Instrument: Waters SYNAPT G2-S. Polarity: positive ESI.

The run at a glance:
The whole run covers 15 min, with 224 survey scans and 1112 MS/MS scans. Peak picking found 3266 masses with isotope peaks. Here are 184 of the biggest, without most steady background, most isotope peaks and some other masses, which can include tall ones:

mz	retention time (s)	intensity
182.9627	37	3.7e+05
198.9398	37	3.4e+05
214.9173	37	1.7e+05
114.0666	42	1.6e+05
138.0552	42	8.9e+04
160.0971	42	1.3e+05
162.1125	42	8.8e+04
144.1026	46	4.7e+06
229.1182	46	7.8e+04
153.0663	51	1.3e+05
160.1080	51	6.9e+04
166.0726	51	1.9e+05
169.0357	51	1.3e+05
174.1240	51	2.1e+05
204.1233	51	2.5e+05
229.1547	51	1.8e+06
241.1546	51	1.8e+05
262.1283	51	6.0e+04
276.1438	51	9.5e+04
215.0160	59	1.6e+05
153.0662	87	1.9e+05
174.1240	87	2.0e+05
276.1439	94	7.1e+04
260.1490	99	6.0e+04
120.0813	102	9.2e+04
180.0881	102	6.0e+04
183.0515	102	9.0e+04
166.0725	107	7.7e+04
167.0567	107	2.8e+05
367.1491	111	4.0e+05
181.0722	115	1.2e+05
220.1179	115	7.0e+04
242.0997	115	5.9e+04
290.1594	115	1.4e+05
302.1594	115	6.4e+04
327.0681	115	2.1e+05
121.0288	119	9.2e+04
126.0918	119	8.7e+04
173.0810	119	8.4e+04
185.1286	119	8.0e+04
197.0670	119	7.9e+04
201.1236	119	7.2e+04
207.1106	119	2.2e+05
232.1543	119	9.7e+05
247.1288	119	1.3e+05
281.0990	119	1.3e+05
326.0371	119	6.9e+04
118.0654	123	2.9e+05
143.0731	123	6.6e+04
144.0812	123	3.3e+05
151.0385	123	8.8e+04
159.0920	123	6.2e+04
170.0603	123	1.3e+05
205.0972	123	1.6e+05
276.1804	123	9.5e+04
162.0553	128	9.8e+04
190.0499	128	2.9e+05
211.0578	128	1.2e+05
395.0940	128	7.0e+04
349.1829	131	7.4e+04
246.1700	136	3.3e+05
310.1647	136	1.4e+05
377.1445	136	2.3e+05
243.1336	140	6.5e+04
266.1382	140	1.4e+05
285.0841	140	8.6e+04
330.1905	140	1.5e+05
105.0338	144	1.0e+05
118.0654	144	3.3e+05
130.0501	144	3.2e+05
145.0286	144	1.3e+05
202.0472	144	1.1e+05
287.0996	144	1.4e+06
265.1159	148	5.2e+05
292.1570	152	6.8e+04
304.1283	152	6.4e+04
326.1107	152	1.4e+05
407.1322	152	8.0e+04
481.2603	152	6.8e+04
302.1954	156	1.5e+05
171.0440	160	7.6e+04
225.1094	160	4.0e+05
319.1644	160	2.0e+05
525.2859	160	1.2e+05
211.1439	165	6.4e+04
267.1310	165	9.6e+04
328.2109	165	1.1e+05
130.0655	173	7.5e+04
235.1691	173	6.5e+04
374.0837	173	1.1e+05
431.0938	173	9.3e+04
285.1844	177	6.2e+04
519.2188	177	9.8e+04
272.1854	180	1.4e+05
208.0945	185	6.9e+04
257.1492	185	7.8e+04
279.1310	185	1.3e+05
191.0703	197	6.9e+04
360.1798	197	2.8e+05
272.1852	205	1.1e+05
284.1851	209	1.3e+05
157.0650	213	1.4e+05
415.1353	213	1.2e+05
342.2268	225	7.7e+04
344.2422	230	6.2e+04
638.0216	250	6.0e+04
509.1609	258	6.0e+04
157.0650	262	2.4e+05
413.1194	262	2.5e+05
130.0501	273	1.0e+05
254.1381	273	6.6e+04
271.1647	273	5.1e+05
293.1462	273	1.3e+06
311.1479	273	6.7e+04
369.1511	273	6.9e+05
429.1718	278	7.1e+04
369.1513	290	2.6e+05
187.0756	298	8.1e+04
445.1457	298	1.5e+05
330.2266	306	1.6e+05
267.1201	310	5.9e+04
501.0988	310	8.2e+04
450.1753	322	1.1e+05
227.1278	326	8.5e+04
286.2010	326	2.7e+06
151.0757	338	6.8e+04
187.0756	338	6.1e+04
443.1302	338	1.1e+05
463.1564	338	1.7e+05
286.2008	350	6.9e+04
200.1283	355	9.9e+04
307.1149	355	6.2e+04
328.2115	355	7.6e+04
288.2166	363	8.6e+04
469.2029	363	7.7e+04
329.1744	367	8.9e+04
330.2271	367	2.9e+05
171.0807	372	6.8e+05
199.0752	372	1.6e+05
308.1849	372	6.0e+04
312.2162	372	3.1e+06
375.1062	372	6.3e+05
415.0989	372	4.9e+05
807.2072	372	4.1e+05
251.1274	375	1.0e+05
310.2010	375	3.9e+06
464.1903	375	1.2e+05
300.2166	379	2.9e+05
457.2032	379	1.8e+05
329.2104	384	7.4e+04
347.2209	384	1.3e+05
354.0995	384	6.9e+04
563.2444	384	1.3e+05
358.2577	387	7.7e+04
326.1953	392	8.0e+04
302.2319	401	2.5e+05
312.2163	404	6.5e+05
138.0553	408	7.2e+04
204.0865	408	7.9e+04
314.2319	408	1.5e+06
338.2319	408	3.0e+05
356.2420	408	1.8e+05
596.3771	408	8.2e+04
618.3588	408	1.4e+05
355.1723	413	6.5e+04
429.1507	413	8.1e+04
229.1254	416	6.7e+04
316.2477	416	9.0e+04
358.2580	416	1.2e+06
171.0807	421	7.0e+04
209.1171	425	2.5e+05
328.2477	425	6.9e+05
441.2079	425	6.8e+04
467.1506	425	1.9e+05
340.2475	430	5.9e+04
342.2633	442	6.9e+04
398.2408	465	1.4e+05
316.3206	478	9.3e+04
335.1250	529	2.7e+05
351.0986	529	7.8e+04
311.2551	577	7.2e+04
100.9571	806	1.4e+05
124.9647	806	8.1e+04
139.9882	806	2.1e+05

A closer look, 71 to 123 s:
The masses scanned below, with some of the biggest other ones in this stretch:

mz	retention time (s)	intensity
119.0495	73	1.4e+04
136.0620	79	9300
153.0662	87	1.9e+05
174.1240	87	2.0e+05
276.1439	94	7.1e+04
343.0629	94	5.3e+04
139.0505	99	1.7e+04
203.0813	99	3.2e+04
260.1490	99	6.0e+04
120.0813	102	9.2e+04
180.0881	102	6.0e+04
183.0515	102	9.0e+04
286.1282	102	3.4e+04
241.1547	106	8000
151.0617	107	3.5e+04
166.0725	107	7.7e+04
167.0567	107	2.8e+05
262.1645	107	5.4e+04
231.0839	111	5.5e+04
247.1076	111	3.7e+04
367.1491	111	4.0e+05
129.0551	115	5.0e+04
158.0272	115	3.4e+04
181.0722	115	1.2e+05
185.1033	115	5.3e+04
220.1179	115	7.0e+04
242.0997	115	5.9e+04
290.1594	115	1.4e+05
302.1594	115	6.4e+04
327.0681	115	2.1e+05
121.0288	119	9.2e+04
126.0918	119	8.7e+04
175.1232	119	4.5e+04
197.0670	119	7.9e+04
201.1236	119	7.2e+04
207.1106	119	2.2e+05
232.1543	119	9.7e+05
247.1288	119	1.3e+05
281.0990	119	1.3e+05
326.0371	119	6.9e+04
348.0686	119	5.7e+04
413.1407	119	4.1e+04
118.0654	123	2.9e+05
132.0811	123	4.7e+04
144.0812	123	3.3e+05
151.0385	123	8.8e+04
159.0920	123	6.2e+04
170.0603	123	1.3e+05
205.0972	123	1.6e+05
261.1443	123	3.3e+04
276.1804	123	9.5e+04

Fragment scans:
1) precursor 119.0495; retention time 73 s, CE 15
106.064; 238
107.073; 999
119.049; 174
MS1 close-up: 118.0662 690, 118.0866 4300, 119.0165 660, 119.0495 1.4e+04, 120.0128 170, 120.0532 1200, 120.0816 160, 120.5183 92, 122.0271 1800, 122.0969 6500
Tentative composition C8H7O+. May be an in-source fragment. Much of the strong signal is not assigned to this ion.

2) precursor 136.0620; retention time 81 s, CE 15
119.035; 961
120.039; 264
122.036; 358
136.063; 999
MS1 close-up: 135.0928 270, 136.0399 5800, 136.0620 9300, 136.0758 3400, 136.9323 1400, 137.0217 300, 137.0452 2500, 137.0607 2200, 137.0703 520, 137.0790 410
The ion is C5H6N5+. Confidence 1.00.
Peaks: 119.035: C5H3N4+ loss of NH3; 136.063: precursor

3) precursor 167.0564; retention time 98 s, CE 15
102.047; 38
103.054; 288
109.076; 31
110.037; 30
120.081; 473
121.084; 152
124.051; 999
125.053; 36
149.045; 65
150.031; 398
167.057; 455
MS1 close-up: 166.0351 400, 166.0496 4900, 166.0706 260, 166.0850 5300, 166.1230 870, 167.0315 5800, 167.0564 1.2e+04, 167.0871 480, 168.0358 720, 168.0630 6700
Likely formula C6H6N4O2 ([M+H]+, ion C6H7N4O2+). This scan alone may not settle the call. Confidence 0.93.
Ranked candidates for C6H6N4O2 [M+H]+: 3-Methylxanthine, Cn1c(=O)[nH]c(=O)c2[nH]cnc21, p=16%; 7-methylxanthine, Cn1cnc2nc(O)nc(O)c21, p=8%; 1-Methylxanthine, Cn1c(=O)[nH]c2nc[nH]c2c1=O, p=6%; 2-methoxy-1,7-dihydropurin-6-one, COc1nc2nc[nH]c2c(=O)[nH]1, p=3%; not listed, p=67%
Peaks: 124.051: C5H6N3O+ loss of HNCO; 149.045: C6H5N4O+ loss of H2O; 150.031: C6H4N3O2+ loss of NH3; 167.057: precursor

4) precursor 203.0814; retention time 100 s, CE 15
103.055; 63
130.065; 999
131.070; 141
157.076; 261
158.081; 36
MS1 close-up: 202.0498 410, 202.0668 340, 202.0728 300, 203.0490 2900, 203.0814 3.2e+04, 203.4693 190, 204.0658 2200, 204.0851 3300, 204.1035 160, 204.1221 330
Likely formula C11H10N2O2 ([M+H]+, ion C11H11N2O2+). Confidence 0.88.
Ranked candidates for C11H10N2O2 [M+H]+: Imino-tryptophan, N=C(Cc1c[nH]c2ccccc12)C(=O)O, p=9%; 2-(1H-1,4-benzodiazepin-3-yl)acetic acid, O=C(O)CC1=CNc2ccccc2C=N1, p=3%; not listed, p=88%
Peaks: 103.055: C8H7+ loss of C3H4N2O2; 130.065: C9H8N+ loss of C2H3NO2; 157.076: C10H9N2+ loss of CH2O2

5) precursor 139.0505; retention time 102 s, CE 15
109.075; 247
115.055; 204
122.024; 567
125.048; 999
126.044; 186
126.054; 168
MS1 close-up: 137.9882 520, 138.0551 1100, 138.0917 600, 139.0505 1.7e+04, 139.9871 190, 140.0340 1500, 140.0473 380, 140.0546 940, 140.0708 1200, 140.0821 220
The ion is C6H7N2O2+. This scan alone may not settle the call.

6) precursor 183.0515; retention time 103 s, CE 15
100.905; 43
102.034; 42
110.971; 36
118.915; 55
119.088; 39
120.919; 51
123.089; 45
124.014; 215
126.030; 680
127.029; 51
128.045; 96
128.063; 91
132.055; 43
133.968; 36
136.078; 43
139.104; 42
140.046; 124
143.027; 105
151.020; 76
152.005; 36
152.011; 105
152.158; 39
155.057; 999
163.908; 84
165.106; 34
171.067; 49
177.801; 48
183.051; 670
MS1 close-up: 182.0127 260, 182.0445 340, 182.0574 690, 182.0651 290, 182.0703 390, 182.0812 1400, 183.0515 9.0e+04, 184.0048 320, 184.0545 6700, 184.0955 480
Tentatively 1-methyluric acid, Cn1c(=O)[nH]c2[nH]c(=O)[nH]c2c1=O (C6H6N4O3, [M+H]+). Confidence 0.62.
Ranked candidates for C6H6N4O3 [M+H]+: 1-methyluric acid, Cn1c(=O)[nH]c2[nH]c(=O)[nH]c2c1=O, p=62%; 9-Methyluric acid, Cn1c(=O)[nH]c2c(=O)[nH]c(=O)[nH]c21, p=5%; 3-methyluric acid, Cn1c(=O)[nH]c(=O)c2[nH]c(=O)[nH]c21, p=4%; not listed, p=29%
Peaks: 124.014: C4H2N3O2+ loss of C2H5NO; 126.030: C4H4N3O2+ loss of C2H3NO; 128.045: C4H6N3O2+ loss of C2HNO; 140.046: C5H6N3O2+ loss of HNCO; 155.057: C5H7N4O2+ loss of CO; 183.051: precursor

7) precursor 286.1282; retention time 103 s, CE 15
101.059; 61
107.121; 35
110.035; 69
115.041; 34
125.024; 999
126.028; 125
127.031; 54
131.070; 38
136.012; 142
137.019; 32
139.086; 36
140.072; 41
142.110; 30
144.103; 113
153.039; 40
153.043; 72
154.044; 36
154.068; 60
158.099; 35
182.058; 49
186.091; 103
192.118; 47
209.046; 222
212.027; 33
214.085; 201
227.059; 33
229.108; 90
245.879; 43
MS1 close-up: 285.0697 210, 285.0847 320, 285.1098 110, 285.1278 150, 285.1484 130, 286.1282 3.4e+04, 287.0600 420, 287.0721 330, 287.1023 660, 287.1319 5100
Likely formula C13H19NO6 ([M+H]+, ion C13H20NO6+). This scan alone may not settle the call. Confidence 0.75.
Ranked candidates for C13H19NO6 [M+H]+: 5-hydroxymethyl-2-furoylcarnitine, C[N+](C)(C)CC(CC(=O)[O-])OC(=O)c1ccc(CO)o1, p=37%; not listed, p=63%
Peaks: 101.059: C5H9O2+ loss of C8H11NO4; 125.024: C6H5O3+ loss of C7H15NO3; 140.072: C7H10NO2+ loss of C6H10O4; 144.103: C7H14NO2+ loss of C6H6O4; 186.091: C12H12NO+; 209.046: C10H9O5+; 214.085: C13H12NO2+; 229.108: C11H17O5+ loss of C2H3NO

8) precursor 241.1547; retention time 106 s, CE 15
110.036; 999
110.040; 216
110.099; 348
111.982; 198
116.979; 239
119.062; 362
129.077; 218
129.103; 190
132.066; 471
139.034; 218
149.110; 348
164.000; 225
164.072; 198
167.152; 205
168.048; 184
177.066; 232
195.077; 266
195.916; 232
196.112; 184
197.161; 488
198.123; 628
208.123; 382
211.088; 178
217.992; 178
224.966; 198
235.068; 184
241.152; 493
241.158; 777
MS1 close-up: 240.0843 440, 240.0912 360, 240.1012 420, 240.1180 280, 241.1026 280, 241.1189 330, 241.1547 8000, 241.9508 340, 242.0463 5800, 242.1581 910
Small ions: 132.066 C5H10NO3+, 129.103 C6H13N2O+.

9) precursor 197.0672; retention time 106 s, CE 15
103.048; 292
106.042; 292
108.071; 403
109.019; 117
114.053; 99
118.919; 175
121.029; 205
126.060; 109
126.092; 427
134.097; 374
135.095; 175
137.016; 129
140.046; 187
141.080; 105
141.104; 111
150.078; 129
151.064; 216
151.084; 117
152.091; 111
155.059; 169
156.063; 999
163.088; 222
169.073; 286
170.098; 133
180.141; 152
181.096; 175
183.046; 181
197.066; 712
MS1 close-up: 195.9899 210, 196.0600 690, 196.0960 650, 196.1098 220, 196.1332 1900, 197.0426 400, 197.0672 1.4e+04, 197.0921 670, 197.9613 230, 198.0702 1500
The ion is C7H9N4O3+. This scan alone may not settle the call. Much of the strong signal is not assigned to this ion.

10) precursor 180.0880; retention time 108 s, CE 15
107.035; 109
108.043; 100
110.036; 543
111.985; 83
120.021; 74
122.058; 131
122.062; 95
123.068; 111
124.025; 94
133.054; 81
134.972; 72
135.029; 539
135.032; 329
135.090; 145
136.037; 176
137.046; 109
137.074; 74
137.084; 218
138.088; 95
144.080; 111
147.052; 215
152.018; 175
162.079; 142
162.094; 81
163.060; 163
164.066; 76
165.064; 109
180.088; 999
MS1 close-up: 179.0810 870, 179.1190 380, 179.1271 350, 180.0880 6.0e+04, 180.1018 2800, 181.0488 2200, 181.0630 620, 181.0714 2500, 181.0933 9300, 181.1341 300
Tentative composition C7H10N5O+.

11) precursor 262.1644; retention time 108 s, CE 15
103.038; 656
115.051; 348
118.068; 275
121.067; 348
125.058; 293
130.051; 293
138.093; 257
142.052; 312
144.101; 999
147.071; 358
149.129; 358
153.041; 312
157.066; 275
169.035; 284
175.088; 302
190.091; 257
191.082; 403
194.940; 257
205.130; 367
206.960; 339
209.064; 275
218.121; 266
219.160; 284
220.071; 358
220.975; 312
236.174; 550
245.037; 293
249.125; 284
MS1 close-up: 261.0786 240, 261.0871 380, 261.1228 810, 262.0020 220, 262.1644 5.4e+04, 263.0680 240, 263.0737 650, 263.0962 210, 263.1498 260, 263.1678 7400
Precursor loses HNCO to 219.160.

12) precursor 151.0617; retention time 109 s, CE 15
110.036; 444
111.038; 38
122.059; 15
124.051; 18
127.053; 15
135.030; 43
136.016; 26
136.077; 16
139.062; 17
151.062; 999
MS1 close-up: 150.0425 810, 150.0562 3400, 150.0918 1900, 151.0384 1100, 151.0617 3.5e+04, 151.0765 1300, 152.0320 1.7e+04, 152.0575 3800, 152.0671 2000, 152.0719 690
The ion is C6H7N4O+. Confidence 0.98. Class: Imidazopyrimidines. This scan alone may not settle the call.
Peaks: 110.036: C4H4N3O+ loss of C2H3N; 124.051: C5H6N3O+ loss of HCN; 135.030: C5H3N4O+ loss of CH4; 151.062: precursor

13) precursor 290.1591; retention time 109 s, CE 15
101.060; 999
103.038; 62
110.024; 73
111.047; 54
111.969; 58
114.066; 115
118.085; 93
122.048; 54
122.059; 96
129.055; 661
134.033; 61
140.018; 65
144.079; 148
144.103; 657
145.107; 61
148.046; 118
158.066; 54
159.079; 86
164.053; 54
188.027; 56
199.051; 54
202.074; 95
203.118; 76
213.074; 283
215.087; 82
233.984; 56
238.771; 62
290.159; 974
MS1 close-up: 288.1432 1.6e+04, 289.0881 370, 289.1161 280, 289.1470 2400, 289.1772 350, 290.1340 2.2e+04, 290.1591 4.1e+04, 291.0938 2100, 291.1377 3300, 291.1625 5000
Tentative composition C13H24NO6+. This scan alone may not settle the call. Confidence 0.80.
Peaks: 101.060: C5H9O2+ loss of C8H15NO4; 103.038: C4H7O3+ loss of C9H17NO3; 110.024: C5H4NO2+; 118.085: C5H12NO2+ loss of C8H12O4; 122.059: C7H8NO+; 129.055: C6H9O3+ loss of C7H15NO3; 140.018: C2H6NO6+ loss of C11H18; 144.103: C7H14NO2+ loss of C6H10O4; 159.079: C11H11O+; 213.074: C10H13O5+; 290.159: precursor

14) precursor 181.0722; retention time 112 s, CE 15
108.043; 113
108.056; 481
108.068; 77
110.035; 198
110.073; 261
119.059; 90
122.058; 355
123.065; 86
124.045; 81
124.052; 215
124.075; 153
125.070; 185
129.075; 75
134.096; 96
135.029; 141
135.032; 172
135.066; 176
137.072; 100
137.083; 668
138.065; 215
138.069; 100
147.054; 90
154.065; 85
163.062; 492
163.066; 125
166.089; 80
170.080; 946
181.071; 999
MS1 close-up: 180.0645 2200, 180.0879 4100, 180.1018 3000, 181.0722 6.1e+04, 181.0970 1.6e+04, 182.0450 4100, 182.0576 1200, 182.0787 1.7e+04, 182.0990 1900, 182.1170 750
Likely formula C7H8N4O2 ([M+H]+, ion C7H9N4O2+). Confidence 0.95.
Ranked candidates for C7H8N4O2 [M+H]+: Theobromine, Cn1cnc2c1c(=O)[nH]c(=O)n2C, p=22%; not listed, p=78%
Peaks: 108.056: C5H6N3+ loss of C2H3NO2; 110.035: C4H4N3O+ loss of C3H5NO; 110.073: C5H8N3+ loss of C2HNO2; 124.052: C5H6N3O+ loss of C2H3NO; 125.070: C6H9N2O+ loss of CN2O; 135.066: C6H7N4+ loss of CH2O2; 137.083: C6H9N4+ loss of CO2; 138.065: C6H8N3O+ loss of HNCO; 163.062: C7H7N4O+ loss of H2O; 181.071: precursor

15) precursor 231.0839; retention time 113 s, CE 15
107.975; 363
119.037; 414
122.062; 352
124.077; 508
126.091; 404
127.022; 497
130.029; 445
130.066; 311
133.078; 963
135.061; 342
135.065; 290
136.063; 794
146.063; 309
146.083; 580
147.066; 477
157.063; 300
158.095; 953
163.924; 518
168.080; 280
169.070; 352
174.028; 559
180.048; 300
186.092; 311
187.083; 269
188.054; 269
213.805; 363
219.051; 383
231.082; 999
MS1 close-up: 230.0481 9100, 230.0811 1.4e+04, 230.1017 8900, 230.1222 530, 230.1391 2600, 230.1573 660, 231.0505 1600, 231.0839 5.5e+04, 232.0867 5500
Unassigned.

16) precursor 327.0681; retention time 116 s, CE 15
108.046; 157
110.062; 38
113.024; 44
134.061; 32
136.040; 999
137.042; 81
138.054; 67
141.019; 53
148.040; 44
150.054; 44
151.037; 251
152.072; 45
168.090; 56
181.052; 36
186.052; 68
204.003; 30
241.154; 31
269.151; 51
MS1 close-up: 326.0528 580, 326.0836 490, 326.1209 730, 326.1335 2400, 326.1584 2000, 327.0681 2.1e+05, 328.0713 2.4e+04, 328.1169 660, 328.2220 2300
Tentative composition C12H16NaO9+. The call may need more than this one scan. Much of the strong signal is not assigned to this ion.

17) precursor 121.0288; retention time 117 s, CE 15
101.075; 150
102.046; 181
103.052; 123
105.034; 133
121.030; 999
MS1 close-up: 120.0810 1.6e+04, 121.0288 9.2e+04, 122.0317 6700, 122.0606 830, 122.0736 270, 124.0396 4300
Tentative composition C7H5O2+. May be an in-source fragment.

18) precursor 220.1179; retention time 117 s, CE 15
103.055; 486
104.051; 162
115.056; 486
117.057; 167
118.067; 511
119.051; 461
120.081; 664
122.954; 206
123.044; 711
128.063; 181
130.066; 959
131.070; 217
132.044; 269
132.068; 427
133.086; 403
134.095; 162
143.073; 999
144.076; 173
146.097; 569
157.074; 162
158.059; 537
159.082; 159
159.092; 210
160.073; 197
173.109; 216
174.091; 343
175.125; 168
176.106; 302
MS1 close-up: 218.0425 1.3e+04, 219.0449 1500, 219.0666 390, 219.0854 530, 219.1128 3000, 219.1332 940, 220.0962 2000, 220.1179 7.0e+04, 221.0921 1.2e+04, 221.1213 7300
The ion is C9H18NO5+. This scan alone may not settle the call.

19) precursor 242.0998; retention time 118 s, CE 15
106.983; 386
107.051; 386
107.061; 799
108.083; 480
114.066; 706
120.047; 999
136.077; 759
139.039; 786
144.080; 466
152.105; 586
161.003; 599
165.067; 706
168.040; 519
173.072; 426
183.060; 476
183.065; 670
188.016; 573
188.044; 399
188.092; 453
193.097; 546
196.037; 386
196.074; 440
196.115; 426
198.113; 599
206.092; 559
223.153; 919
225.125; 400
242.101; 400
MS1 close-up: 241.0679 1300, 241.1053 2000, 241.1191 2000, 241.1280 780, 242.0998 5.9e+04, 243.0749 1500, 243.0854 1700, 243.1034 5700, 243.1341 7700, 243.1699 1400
The ion is C9H17NNaO5+. Another ion of the same compound would help confirm this. Much of the strong signal is not assigned to this ion.

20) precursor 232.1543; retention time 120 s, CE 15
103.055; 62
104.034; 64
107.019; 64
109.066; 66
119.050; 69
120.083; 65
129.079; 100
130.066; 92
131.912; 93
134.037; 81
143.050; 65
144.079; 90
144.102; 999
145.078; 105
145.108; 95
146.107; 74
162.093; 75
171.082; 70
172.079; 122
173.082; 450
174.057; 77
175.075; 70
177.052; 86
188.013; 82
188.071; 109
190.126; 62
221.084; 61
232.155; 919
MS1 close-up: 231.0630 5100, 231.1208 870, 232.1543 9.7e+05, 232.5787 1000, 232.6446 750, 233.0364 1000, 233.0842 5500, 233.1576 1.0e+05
Tentative composition C11H22NO4+. Confidence 0.75.
Peaks: 103.055: C8H7+; 104.034: C3H6NO3+ loss of C8H16O; 109.066: C7H9O+; 119.050: C8H7O+; 130.066: C9H8N+; 144.102: C7H14NO2+ loss of C4H8O2; 162.093: C10H12NO+; 173.082: C8H13O4+ loss of C3H9N; 232.155: precursor

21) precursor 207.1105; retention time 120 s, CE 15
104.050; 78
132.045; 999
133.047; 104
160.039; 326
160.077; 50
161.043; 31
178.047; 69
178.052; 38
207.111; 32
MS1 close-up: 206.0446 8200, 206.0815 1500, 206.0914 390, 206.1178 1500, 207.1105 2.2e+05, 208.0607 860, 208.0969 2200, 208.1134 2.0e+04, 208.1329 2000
The ion is C9H16N2NaO2+. Another ion of the same compound would help confirm this. Much of the strong signal is not assigned to this ion.

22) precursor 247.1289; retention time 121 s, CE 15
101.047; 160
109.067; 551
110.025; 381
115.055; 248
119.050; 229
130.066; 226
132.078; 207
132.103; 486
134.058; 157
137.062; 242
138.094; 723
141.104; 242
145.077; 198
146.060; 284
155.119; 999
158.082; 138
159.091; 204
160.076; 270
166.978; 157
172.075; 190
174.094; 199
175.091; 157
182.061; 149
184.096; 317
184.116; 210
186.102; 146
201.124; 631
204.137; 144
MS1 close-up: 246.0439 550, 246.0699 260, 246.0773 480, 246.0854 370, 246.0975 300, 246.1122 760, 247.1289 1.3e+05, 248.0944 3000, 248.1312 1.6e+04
Tentative composition C10H19N2O5+. This scan alone may not settle the call. Confidence 0.69.
Peaks: 110.025: C5H4NO2+; 115.055: C9H7+; 119.050: C8H7O+; 130.066: C9H8N+; 132.103: C6H14NO2+ loss of C4H5NO3; 141.104: C7H13N2O+ loss of C3H6O4; 145.077: C9H9N2+; 146.060: C9H8NO+; 155.119: C8H15N2O+ loss of C2H4O4; 158.082: C7H12NO3+ loss of C3H7NO2; 184.096: C9H14NO3+ loss of CH5NO2; 201.124: C9H17N2O3+ loss of CH2O2

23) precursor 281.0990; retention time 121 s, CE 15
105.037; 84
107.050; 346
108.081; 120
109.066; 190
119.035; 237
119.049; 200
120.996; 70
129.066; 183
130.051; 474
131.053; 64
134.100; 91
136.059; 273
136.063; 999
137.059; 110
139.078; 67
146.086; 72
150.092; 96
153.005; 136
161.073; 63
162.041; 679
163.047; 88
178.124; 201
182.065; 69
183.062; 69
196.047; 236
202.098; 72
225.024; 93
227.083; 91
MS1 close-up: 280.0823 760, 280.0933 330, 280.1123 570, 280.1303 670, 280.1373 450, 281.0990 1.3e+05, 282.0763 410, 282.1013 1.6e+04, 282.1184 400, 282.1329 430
Tentative composition C10H13N6O4+. Confidence 0.57.
Ranked candidates for C10H12N6O4 [M+H]+: 3-hydroxy-2-(7H-purin-6-ylcarbamoylamino)butanoic acid, CC(O)C(NC(=O)Nc1ncnc2nc[nH]c12)C(=O)O, p=29%; CC(O)C(NC(=O)Nc1ncnc2[nH]ncc12)C(=O)O, p=9%; 5-(6-aminopurin-9-yl)-3,4-dihydroxyoxolane-2-carboxamide, NC(=O)C1OC(n2cnc3c(N)ncnc32)C(O)C1O, p=3%; not listed, p=59%
Peaks: 108.081: C7H10N+ loss of C3H3N5O4; 119.035: C5H3N4+ loss of C5H10N2O4; 129.066: C5H9N2O2+ loss of C5H4N4O2; 130.051: C5H8NO3+ loss of C5H5N5O; 136.063: C5H6N5+ loss of C5H7NO4; 153.005: C4HN4O3+ loss of C6H12N2O; 162.041: C6H4N5O+ loss of C4H9NO3; 196.047: C6H6N5O3+ loss of C4H7NO

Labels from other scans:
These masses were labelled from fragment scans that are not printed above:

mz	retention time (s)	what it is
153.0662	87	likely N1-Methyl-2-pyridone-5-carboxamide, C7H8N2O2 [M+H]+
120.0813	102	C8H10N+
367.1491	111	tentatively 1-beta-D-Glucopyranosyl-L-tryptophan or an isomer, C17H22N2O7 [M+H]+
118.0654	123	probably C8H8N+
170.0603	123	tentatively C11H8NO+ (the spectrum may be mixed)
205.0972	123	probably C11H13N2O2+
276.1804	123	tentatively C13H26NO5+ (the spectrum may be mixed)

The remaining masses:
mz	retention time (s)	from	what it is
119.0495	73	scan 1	tentatively C8H7O+ (the spectrum may be mixed)
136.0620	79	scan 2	C5H6N5+
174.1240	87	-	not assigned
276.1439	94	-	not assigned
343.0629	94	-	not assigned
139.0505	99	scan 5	probably C6H7N2O2+
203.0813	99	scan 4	probably C11H10N2O2 [M+H]+
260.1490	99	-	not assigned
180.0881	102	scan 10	tentatively C7H10N5O+
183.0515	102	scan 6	tentatively 1-methyluric acid, C6H6N4O3 [M+H]+
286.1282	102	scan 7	probably C13H19NO6 [M+H]+
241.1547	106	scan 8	not assigned
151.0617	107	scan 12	probably C6H7N4O+
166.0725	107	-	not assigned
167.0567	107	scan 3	probably C6H6N4O2 [M+H]+
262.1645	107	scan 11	not assigned
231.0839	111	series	probably a PEG-type polymer or detergent, in a series with steps of C2H4O
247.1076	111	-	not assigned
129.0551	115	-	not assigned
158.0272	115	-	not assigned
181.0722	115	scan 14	probably C7H8N4O2 [M+H]+
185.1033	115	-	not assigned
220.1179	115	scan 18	probably C9H18NO5+
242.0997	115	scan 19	probably C9H17NNaO5+ (the spectrum may be mixed)
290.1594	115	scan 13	tentatively C13H24NO6+
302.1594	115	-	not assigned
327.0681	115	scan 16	tentatively C12H16NaO9+ (the spectrum may be mixed)
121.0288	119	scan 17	tentatively C7H5O2+
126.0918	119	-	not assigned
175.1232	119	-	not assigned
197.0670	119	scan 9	probably C7H9N4O3+ (the spectrum may be mixed)
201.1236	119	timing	probably an in-source fragment of the molecule that gives 247.1288 (tentatively C10H19N2O5+)
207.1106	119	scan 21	probably C9H16N2NaO2+ (the spectrum may be mixed)
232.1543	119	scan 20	tentatively C11H22NO4+
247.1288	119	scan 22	tentatively C10H19N2O5+
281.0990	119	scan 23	tentatively C10H13N6O4+
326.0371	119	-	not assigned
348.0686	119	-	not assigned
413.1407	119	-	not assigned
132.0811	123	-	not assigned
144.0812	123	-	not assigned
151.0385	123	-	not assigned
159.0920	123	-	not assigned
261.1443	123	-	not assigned